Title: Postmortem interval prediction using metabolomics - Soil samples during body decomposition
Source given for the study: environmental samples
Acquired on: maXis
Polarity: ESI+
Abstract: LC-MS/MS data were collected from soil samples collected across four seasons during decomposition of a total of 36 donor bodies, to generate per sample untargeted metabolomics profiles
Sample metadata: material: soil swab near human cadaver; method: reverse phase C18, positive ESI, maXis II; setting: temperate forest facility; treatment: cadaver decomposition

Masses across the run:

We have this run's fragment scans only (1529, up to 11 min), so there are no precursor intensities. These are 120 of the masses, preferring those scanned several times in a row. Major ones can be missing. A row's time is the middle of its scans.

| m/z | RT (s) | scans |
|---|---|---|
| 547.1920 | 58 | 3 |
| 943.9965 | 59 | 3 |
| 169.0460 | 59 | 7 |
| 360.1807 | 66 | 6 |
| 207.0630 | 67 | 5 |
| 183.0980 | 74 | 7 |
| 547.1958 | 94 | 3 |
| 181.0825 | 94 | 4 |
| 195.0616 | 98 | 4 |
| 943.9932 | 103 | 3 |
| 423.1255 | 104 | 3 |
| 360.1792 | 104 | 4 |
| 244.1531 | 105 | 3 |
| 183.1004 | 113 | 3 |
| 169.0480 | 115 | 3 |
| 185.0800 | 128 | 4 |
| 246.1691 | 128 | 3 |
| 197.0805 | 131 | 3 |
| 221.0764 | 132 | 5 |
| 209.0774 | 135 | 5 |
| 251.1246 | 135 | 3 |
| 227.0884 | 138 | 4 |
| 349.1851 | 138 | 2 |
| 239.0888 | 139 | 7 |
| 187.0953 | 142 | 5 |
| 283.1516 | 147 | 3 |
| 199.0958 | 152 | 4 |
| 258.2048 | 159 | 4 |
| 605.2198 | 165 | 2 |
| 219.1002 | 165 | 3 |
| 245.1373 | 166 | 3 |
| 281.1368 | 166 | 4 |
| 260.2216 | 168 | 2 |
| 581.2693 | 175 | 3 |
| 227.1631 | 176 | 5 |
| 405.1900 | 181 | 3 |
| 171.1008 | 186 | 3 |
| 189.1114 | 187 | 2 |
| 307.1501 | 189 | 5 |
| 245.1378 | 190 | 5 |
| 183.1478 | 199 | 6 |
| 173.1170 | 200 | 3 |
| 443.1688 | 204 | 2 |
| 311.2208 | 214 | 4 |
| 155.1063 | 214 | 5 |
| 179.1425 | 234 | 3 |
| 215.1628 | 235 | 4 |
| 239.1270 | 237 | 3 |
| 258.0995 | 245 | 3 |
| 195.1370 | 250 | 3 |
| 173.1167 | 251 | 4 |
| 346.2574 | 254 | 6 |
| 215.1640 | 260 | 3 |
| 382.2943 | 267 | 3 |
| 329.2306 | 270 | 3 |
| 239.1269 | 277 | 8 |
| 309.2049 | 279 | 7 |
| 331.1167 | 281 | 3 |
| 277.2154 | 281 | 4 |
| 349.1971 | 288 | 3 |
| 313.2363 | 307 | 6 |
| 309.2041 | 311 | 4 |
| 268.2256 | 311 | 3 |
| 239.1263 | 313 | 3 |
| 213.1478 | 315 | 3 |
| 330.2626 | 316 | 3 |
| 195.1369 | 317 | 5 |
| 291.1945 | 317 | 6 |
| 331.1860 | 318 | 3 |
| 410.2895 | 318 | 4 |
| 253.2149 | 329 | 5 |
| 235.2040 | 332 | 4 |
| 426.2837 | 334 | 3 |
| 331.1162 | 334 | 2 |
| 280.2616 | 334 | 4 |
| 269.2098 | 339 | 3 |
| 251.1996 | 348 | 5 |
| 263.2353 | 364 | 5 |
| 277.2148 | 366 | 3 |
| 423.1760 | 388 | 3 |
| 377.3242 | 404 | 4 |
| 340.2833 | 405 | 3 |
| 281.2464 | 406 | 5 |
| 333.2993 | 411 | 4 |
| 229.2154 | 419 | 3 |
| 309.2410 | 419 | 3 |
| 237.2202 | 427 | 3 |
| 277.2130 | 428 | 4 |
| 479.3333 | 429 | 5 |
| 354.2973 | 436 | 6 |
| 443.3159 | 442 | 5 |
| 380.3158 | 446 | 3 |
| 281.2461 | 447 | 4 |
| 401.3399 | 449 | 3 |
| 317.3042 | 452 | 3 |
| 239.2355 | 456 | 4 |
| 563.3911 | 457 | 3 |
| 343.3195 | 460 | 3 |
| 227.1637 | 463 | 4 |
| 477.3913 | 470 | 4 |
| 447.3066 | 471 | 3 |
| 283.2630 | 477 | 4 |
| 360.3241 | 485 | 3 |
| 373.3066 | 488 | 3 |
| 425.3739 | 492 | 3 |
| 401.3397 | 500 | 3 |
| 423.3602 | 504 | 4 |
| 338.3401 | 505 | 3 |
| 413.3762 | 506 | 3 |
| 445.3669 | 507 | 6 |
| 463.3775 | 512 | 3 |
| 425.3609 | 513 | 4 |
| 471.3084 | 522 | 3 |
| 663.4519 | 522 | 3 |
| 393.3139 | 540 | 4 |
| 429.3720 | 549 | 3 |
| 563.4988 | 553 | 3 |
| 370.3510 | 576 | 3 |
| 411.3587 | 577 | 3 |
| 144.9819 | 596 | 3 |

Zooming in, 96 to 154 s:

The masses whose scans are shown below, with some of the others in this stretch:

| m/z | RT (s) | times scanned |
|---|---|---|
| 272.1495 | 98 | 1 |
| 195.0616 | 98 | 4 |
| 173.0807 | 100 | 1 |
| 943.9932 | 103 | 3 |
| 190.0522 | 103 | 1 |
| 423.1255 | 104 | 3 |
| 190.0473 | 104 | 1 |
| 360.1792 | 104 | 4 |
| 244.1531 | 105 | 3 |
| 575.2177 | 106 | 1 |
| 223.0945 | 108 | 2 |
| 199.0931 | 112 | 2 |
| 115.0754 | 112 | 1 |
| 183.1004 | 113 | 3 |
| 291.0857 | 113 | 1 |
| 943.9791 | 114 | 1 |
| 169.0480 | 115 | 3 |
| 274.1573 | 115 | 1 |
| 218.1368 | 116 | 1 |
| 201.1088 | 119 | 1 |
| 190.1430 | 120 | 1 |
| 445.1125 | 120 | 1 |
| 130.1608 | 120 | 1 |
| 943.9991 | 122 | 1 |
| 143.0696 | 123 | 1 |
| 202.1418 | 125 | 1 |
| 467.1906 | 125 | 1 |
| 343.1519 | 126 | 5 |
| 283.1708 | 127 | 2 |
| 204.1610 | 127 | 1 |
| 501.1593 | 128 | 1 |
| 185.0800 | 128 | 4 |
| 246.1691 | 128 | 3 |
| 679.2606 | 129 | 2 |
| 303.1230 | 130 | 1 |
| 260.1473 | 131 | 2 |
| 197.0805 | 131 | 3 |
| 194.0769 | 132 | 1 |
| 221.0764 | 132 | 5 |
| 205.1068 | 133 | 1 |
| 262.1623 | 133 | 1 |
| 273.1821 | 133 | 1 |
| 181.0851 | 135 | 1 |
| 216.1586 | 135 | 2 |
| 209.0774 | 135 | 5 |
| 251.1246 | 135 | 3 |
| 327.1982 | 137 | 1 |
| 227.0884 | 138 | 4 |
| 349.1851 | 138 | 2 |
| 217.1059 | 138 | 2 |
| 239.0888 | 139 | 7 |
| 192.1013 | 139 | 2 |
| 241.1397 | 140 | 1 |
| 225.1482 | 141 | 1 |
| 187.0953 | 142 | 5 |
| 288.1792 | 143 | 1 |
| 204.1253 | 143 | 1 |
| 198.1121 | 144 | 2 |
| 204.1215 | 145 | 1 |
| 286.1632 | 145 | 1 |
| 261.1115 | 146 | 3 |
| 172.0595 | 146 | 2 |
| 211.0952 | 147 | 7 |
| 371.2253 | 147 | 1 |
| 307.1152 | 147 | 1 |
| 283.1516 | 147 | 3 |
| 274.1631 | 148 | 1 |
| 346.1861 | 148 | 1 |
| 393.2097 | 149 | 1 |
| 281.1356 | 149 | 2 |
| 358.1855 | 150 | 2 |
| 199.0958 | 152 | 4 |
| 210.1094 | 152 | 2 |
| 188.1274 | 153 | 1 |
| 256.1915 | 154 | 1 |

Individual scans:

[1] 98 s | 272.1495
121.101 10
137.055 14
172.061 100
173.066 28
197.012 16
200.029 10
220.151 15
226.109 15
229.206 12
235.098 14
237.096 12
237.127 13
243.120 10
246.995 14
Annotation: Mass differences fit C2H6O to 226.109. Candidate ion formulas, none certain: C13H22NO5+, score 0.13. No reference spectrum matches.

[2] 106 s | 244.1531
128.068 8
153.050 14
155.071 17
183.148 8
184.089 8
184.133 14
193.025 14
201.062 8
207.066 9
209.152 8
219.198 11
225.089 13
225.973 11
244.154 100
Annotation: Mass differences fit C2H4O2 to 184.133. Formula: undetermined. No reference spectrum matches.

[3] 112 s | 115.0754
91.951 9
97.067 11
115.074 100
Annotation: Ion formula probably C6H11O2+. This scan alone may not settle the call.

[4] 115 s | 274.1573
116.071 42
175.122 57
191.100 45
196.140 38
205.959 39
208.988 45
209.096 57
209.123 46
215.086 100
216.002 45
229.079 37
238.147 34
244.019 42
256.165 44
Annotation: Mass differences fit C3H9N to 215.086. By mass alone: 116.071 C5H10NO2+. Formula: undetermined. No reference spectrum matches.

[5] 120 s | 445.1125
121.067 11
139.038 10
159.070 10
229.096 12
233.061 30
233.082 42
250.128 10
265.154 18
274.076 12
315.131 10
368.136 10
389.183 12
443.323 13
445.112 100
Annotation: Ion formula probably C20H22NaO10+. This ion alone may not settle the call.

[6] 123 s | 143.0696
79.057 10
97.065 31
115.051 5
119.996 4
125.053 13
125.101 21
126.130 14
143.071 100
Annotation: Ion formula probably C7H11O3+.

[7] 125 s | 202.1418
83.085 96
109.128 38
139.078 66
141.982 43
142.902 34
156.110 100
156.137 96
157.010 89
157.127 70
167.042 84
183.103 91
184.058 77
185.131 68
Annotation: Composition C10H20NO3+; not identified further. This scan alone may not settle the call.

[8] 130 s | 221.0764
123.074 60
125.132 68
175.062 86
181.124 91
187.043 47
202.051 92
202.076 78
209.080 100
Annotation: Ion formula probably C10H14NaO4+. This ion alone may not settle the call.

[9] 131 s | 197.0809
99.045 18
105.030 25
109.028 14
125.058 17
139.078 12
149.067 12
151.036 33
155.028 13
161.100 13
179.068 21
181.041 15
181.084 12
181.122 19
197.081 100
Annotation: Composition C10H13O4+; not identified further. This scan alone may not settle the call.

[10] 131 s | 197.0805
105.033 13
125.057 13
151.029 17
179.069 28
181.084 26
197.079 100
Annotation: Likely formula C10H12O4 ([M+H]+, ion C10H13O4+).

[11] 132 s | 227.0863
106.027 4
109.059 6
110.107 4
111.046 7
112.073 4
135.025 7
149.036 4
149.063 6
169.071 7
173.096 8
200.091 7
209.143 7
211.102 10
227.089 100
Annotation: Ion formula probably C9H16NaO5+. This ion alone may not settle the call.

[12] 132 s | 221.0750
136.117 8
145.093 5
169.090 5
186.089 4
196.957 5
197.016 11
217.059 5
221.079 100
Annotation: Composition C10H14NaO4+; not identified further. This ion alone may not settle the call.

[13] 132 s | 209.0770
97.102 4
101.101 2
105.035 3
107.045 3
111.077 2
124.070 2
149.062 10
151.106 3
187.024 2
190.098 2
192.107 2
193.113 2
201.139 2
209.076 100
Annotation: Composition C9H14NaO4+; not identified further. This ion alone may not settle the call.

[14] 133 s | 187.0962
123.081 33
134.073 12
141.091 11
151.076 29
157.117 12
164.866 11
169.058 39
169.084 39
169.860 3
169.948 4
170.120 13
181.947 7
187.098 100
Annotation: Likely formula C9H14O4 ([M+H]+, ion C9H15O4+). This scan alone may not settle the call. (p = 0.88).
Peak formulas, by exact mass:
  123.081 = C8H11O+ (loss of CH2O2 + H2O)
  141.091 = C8H13O2+ (loss of CH2O2)
  151.076 = C9H11O2+ (loss of 2 H2O)
  169.084 = C9H13O3+ (loss of H2O)
  187.098 = C9H15O4+ (precursor)

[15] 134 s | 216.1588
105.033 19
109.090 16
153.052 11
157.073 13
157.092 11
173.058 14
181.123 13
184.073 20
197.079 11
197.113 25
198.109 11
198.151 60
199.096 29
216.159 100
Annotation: Mass differences fit H2O + NH3 to 181.123. Formula: undetermined. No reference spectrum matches.

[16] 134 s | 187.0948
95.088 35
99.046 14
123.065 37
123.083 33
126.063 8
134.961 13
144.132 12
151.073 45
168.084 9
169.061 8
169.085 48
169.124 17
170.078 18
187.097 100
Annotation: Ion formula probably C9H15O4+.

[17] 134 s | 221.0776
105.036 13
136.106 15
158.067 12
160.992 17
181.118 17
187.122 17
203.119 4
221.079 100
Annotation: Composition C10H14NaO4+; not identified further. This ion alone may not settle the call.

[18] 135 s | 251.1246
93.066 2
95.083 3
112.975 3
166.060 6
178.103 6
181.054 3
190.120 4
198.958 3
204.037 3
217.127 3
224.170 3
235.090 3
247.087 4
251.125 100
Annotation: Composition C12H20NaO4+; not identified further. This ion alone may not settle the call.

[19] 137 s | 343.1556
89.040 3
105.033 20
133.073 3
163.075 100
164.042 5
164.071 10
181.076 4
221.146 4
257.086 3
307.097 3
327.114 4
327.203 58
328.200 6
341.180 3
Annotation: Likely Di(propylene glycol) dibenzoate, CC(COCC(C)OC(=O)c1ccccc1)OC(=O)c1ccccc1 or a close isomer (C20H22O5, [M+H]+). (p = 0.74).
Structure candidates for C20H22O5 [M+H]+, most likely first:
  0.43 Di(propylene glycol) dibenzoate, CC(COCC(C)OC(=O)c1ccccc1)OC(=O)c1ccccc1
  0.06 2-(2-benzoyloxypropoxy)propyl benzoate, CC(COC(=O)c1ccccc1)OCC(C)OC(=O)c1ccccc1
  0.05 3-(3-benzoyloxypropoxy)propyl benzoate, O=C(OCCCOCCCOC(=O)c1ccccc1)c1ccccc1
  0.46 not listed
Peak formulas, by exact mass:
  105.033 = C7H5O+
  163.075 = C10H11O2+

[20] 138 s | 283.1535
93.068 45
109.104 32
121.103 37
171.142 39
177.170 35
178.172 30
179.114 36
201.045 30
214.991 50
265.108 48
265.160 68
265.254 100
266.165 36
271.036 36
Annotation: Mass differences fit C6H10O5 to 121.103. Formula: undetermined. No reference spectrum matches.

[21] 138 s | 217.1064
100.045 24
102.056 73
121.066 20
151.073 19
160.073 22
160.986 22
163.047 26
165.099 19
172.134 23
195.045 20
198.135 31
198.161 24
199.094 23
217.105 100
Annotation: Ion formula probably C10H17O5+. This ion alone may not settle the call. Much of the strong signal is not assigned to this ion.

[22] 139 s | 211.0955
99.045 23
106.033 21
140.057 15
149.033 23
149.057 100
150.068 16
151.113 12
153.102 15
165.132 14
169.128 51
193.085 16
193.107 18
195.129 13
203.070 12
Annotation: Composition C11H15O4+; not identified further. This scan alone may not settle the call. Much of the strong signal is not assigned to this ion.

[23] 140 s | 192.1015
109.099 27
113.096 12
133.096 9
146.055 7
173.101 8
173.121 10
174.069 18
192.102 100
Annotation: Composition C11H14NO2+; not identified further. This scan alone may not settle the call.

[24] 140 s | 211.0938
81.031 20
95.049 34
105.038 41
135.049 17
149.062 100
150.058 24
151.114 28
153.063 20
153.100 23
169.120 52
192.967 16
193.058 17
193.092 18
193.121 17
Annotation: Ion formula probably C11H15O4+. This scan alone may not settle the call. Much of the strong signal is not assigned to this ion.

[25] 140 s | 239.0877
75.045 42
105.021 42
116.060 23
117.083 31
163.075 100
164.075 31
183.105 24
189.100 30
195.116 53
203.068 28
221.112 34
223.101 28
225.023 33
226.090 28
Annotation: Mass differences fit 2 H2O to 203.068. By mass alone: 75.045 C3H7O2+. Formula: undetermined. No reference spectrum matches.

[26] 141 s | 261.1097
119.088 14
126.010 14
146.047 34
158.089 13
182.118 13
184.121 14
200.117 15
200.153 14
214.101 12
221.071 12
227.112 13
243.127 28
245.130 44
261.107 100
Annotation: Ion formula probably C13H18NaO4+. This ion alone may not settle the call.

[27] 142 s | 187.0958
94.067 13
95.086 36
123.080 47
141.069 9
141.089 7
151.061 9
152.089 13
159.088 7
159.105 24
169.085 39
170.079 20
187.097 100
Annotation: Likely formula C9H14O4 ([M+H]+, ion C9H15O4+). (p = 0.81).
Structure candidates for C9H14O4 [M+H]+, most likely first:
  0.08 2-methyl-3-(2-methylpropylidene)butanedioic acid, CC(C)C=C(C(=O)O)C(C)C(=O)O
  0.04 2,3-dimethylhept-3-enedioic acid, CC(=CCCC(=O)O)C(C)C(=O)O
  0.04 1,1-Cyclopentanediacetic acid, O=C(O)CC1(CC(=O)O)CCCC1
  0.84 not listed
Peak formulas, by exact mass:
  95.086 = C7H11+ (loss of C2H4O4)
  123.080 = C8H11O+ (loss of CH2O2 + H2O)
  141.089 = C8H13O2+ (loss of CH2O2)
  169.085 = C9H13O3+ (loss of H2O)
  187.097 = C9H15O4+ (precursor)

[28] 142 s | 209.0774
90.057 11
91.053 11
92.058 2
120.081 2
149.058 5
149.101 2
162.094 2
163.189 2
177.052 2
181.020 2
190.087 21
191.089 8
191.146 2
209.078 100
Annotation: Composition C9H14NaO4+; not identified further. This ion alone may not settle the call.

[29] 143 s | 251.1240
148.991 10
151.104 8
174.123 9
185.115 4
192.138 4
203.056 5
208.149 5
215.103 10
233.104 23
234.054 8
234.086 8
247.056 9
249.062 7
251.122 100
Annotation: Ion formula probably C12H20NaO4+. This ion alone may not settle the call.

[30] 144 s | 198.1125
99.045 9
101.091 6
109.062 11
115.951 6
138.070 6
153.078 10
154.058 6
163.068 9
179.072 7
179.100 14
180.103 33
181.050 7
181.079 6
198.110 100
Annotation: Ion formula probably C10H16NO3+.

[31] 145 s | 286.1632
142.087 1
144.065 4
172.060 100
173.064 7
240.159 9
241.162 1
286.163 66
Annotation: Likely formula C14H23NO5 ([M+H]+, ion C14H24NO5+). (p = 0.96).
Peak formulas, by exact mass:
  172.060 = C7H10NO4+
  240.159 = C13H22NO3+ (loss of CH2O2)
  286.163 = C14H24NO5+ (precursor)

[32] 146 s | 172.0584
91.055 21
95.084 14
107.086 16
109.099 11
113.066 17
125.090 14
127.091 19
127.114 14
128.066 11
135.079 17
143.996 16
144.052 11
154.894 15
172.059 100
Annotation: Composition C7H10NO4+; not identified further. May be an in-source fragment.

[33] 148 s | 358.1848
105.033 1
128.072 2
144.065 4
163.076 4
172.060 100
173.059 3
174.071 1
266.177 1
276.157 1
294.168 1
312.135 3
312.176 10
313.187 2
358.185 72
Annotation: Ion formula probably C17H28NO7+. (p = 0.79).
Peak formulas, by exact mass:
  144.065 = C6H10NO3+
  163.076 = C10H11O2+
  172.060 = C7H10NO4+
  358.185 = C17H28NO7+ (precursor)

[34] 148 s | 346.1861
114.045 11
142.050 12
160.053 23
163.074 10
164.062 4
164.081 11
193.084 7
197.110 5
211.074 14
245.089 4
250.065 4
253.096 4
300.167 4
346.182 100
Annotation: Formula: undetermined. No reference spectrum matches.

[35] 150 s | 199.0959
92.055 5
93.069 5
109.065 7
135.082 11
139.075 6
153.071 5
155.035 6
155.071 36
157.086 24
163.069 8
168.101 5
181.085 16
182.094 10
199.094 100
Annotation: Likely formula C10H14O4 ([M+H]+, ion C10H15O4+). (p = 0.79).
Structure candidates for C10H14O4 [M+H]+, most likely first:
  0.20 floverine, COc1cc(OC)cc(OCCO)c1
  0.03 CC1OCC2=C(CCOC2=O)C1CO
  0.77 not listed
Peak formulas, by exact mass:
  93.069 = C7H9+
  109.065 = C7H9O+ (loss of C3H6O3)
  135.082 = C9H11O+ (loss of CH2O2 + H2O)
  139.075 = C8H11O2+ (loss of C2H4O2)
  155.035 = C7H7O4+ (loss of C3H8)
  155.071 = C8H11O3+ (loss of C2H4O)
  157.086 = C8H13O3+ (loss of C2H2O)
  181.085 = C10H13O3+ (loss of H2O)
  199.094 = C10H15O4+ (precursor)

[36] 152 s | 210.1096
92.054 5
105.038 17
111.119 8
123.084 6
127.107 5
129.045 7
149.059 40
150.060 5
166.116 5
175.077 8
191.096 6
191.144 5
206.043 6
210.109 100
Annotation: Ion formula probably C9H17NNaO3+. This ion alone may not settle the call.

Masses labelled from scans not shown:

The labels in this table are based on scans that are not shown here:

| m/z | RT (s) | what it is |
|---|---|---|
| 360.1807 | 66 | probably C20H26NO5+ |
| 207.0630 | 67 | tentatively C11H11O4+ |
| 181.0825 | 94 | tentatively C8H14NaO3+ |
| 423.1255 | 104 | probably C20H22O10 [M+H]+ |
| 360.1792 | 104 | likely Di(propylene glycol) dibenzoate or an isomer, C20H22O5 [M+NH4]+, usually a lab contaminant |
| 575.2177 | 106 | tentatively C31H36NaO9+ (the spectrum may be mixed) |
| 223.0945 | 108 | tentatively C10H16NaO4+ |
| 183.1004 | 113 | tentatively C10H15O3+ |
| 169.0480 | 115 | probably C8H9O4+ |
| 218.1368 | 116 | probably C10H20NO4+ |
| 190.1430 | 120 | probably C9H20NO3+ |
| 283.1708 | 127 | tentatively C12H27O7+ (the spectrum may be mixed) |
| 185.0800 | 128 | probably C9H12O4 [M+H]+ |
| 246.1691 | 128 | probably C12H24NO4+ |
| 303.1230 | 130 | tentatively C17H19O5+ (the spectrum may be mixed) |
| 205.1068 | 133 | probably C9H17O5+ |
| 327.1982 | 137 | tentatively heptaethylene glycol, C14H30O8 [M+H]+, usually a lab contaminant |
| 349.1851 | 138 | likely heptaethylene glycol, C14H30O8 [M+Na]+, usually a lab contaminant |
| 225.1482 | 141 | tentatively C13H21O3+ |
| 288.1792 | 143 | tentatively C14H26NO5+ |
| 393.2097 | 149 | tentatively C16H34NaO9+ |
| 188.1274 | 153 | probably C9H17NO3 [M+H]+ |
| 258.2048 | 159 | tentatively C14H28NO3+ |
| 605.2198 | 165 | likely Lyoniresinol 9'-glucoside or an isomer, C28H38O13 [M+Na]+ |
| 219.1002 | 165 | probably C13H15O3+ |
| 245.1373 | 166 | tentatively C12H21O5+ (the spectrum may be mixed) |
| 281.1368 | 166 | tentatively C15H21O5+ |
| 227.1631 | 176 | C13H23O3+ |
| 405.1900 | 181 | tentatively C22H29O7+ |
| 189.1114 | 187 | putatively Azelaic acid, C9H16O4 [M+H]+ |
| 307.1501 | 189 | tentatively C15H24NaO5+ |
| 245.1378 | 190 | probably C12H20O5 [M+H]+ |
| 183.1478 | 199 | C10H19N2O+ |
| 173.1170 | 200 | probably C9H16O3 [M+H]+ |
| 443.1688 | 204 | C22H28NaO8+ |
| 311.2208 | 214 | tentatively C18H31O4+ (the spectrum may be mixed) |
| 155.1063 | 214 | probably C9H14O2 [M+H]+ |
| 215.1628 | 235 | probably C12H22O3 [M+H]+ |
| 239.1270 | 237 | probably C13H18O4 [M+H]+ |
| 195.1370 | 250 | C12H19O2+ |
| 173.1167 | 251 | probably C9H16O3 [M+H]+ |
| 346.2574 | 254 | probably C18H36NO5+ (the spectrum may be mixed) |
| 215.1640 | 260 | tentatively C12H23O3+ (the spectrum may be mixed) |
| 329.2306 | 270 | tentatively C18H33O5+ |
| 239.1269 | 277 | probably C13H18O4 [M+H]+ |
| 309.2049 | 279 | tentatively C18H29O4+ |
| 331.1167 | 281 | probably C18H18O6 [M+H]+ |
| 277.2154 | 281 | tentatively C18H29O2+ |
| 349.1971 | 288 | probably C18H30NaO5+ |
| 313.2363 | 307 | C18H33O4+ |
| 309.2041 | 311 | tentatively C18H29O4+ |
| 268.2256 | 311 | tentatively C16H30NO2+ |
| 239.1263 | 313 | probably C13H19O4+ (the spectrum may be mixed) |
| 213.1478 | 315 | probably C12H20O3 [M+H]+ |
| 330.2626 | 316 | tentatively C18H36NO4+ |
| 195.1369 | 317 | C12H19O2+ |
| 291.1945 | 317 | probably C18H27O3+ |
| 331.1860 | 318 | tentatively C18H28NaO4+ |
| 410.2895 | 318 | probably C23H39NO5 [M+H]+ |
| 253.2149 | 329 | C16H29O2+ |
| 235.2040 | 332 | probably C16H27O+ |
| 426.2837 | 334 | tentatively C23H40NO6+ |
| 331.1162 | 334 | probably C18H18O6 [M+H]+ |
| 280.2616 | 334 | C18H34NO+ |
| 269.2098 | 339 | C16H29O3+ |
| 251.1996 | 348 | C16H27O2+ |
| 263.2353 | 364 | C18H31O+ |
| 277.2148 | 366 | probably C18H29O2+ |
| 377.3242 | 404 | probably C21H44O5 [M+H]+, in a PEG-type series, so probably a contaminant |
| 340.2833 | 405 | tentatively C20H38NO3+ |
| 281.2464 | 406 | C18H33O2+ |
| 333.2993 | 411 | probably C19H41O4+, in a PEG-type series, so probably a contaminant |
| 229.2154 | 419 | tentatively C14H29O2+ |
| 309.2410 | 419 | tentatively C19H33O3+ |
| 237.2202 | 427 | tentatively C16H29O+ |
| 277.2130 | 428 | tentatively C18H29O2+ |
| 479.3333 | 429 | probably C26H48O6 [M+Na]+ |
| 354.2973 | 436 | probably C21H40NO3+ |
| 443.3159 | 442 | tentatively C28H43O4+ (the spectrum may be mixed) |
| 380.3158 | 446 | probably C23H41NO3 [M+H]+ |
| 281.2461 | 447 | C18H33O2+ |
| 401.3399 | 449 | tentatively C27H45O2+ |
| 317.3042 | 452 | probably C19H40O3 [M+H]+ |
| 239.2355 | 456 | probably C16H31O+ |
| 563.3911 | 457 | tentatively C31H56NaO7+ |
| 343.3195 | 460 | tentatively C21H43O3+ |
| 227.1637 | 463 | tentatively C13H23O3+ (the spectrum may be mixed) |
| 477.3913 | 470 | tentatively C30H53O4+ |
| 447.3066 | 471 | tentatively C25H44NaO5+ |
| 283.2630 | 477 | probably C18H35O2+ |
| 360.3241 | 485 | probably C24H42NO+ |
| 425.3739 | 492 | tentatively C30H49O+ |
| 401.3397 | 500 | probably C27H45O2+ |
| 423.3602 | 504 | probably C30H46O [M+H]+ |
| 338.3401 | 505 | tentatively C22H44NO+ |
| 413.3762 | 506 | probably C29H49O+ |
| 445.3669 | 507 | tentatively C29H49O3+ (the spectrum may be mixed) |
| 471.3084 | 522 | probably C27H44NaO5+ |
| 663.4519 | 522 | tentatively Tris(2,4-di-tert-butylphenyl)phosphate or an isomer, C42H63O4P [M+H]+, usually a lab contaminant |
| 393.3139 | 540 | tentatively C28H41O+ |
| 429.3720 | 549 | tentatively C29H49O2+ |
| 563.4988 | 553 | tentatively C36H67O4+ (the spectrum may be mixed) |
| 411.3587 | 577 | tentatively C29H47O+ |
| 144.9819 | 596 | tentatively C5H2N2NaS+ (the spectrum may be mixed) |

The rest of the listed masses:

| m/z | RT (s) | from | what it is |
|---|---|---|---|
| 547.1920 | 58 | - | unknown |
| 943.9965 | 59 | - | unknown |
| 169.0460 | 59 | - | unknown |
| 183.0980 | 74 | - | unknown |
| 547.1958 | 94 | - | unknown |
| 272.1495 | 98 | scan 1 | unknown |
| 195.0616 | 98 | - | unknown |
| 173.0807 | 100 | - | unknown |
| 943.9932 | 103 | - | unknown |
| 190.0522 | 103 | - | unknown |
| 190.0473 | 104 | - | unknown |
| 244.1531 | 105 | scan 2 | unknown |
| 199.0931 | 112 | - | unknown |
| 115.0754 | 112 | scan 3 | tentatively C6H11O2+ |
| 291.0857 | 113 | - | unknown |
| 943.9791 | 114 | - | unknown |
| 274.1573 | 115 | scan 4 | unknown |
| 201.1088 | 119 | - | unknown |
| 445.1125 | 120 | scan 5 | tentatively C20H22NaO10+ |
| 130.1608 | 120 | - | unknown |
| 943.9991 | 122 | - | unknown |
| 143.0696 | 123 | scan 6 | tentatively C7H11O3+ |
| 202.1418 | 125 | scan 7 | probably C10H20NO3+ |
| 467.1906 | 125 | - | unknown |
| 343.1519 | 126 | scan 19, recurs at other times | likely Di(propylene glycol) dibenzoate or an isomer, C20H22O5 [M+H]+, usually a lab contaminant (perhaps background, or a peak's tail) |
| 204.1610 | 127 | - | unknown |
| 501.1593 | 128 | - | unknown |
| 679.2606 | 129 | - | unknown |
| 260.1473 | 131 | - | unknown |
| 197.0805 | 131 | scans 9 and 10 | probably C10H12O4 [M+H]+ |
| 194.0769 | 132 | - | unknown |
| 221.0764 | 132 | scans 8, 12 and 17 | tentatively C10H14NaO4+ |
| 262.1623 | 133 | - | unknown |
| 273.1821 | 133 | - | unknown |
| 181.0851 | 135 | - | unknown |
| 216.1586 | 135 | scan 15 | unknown |
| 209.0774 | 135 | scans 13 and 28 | probably C9H14NaO4+ |
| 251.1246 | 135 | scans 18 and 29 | probably C12H20NaO4+ |
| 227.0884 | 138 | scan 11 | tentatively C9H16NaO5+ |
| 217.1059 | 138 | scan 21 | tentatively C10H17O5+ (the spectrum may be mixed) |
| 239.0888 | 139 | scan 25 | unknown |
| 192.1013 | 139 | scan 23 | probably C11H14NO2+ |
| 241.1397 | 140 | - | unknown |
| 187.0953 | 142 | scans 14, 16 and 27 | probably C9H14O4 [M+H]+ |
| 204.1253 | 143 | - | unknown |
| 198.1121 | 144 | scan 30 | tentatively C10H16NO3+ |
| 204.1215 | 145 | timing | probably [M+NH4]+ of the molecule that gives 187.0953 (C9H14O4) |
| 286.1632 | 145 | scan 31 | probably C14H23NO5 [M+H]+ |
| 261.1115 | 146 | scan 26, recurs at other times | tentatively C13H18NaO4+ (perhaps background, or a peak's tail) |
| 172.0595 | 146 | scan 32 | probably C7H10NO4+ |
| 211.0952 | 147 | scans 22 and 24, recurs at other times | probably C11H15O4+ (the spectrum may be mixed) (perhaps background, or a peak's tail) |
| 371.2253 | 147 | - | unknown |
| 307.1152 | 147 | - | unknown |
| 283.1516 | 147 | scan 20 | unknown |
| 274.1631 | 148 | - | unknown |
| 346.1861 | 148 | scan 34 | unknown |
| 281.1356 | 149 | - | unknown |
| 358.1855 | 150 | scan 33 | tentatively C17H28NO7+ |
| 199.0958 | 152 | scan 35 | probably C10H14O4 [M+H]+ |
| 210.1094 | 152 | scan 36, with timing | probably [M+Na]+ of the molecule that gives 188.1274 (C9H17NO3) |
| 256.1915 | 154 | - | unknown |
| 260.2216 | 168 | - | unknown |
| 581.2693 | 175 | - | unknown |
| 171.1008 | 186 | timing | probably [M+H-H2O]+ of the molecule that gives 189.1114 (putatively Azelaic acid) |
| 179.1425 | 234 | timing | probably [M+H-2H2O]+ of the molecule that gives 215.1628 (C12H22O3) |
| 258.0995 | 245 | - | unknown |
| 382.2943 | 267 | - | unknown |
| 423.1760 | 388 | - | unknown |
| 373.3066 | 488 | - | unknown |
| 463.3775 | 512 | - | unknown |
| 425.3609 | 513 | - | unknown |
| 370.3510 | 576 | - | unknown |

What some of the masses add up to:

- At 142 s, 2 masses probably come from one molecule, C9H14O4: 187.0953 [M+H]+ and 204.1215 [M+NH4]+.
- At 153 s, 2 masses probably come from one molecule, C9H17NO3: 188.1274 [M+H]+ and 210.1094 [M+Na]+.
- At 187 s, 2 masses probably come from one molecule, putatively Azelaic acid (C9H16O4): 189.1114 [M+H]+ and 171.1008 [M+H-H2O]+.
- At 235 s, 2 masses probably come from one molecule, C12H22O3: 215.1628 [M+H]+ and 179.1425 [M+H-2H2O]+.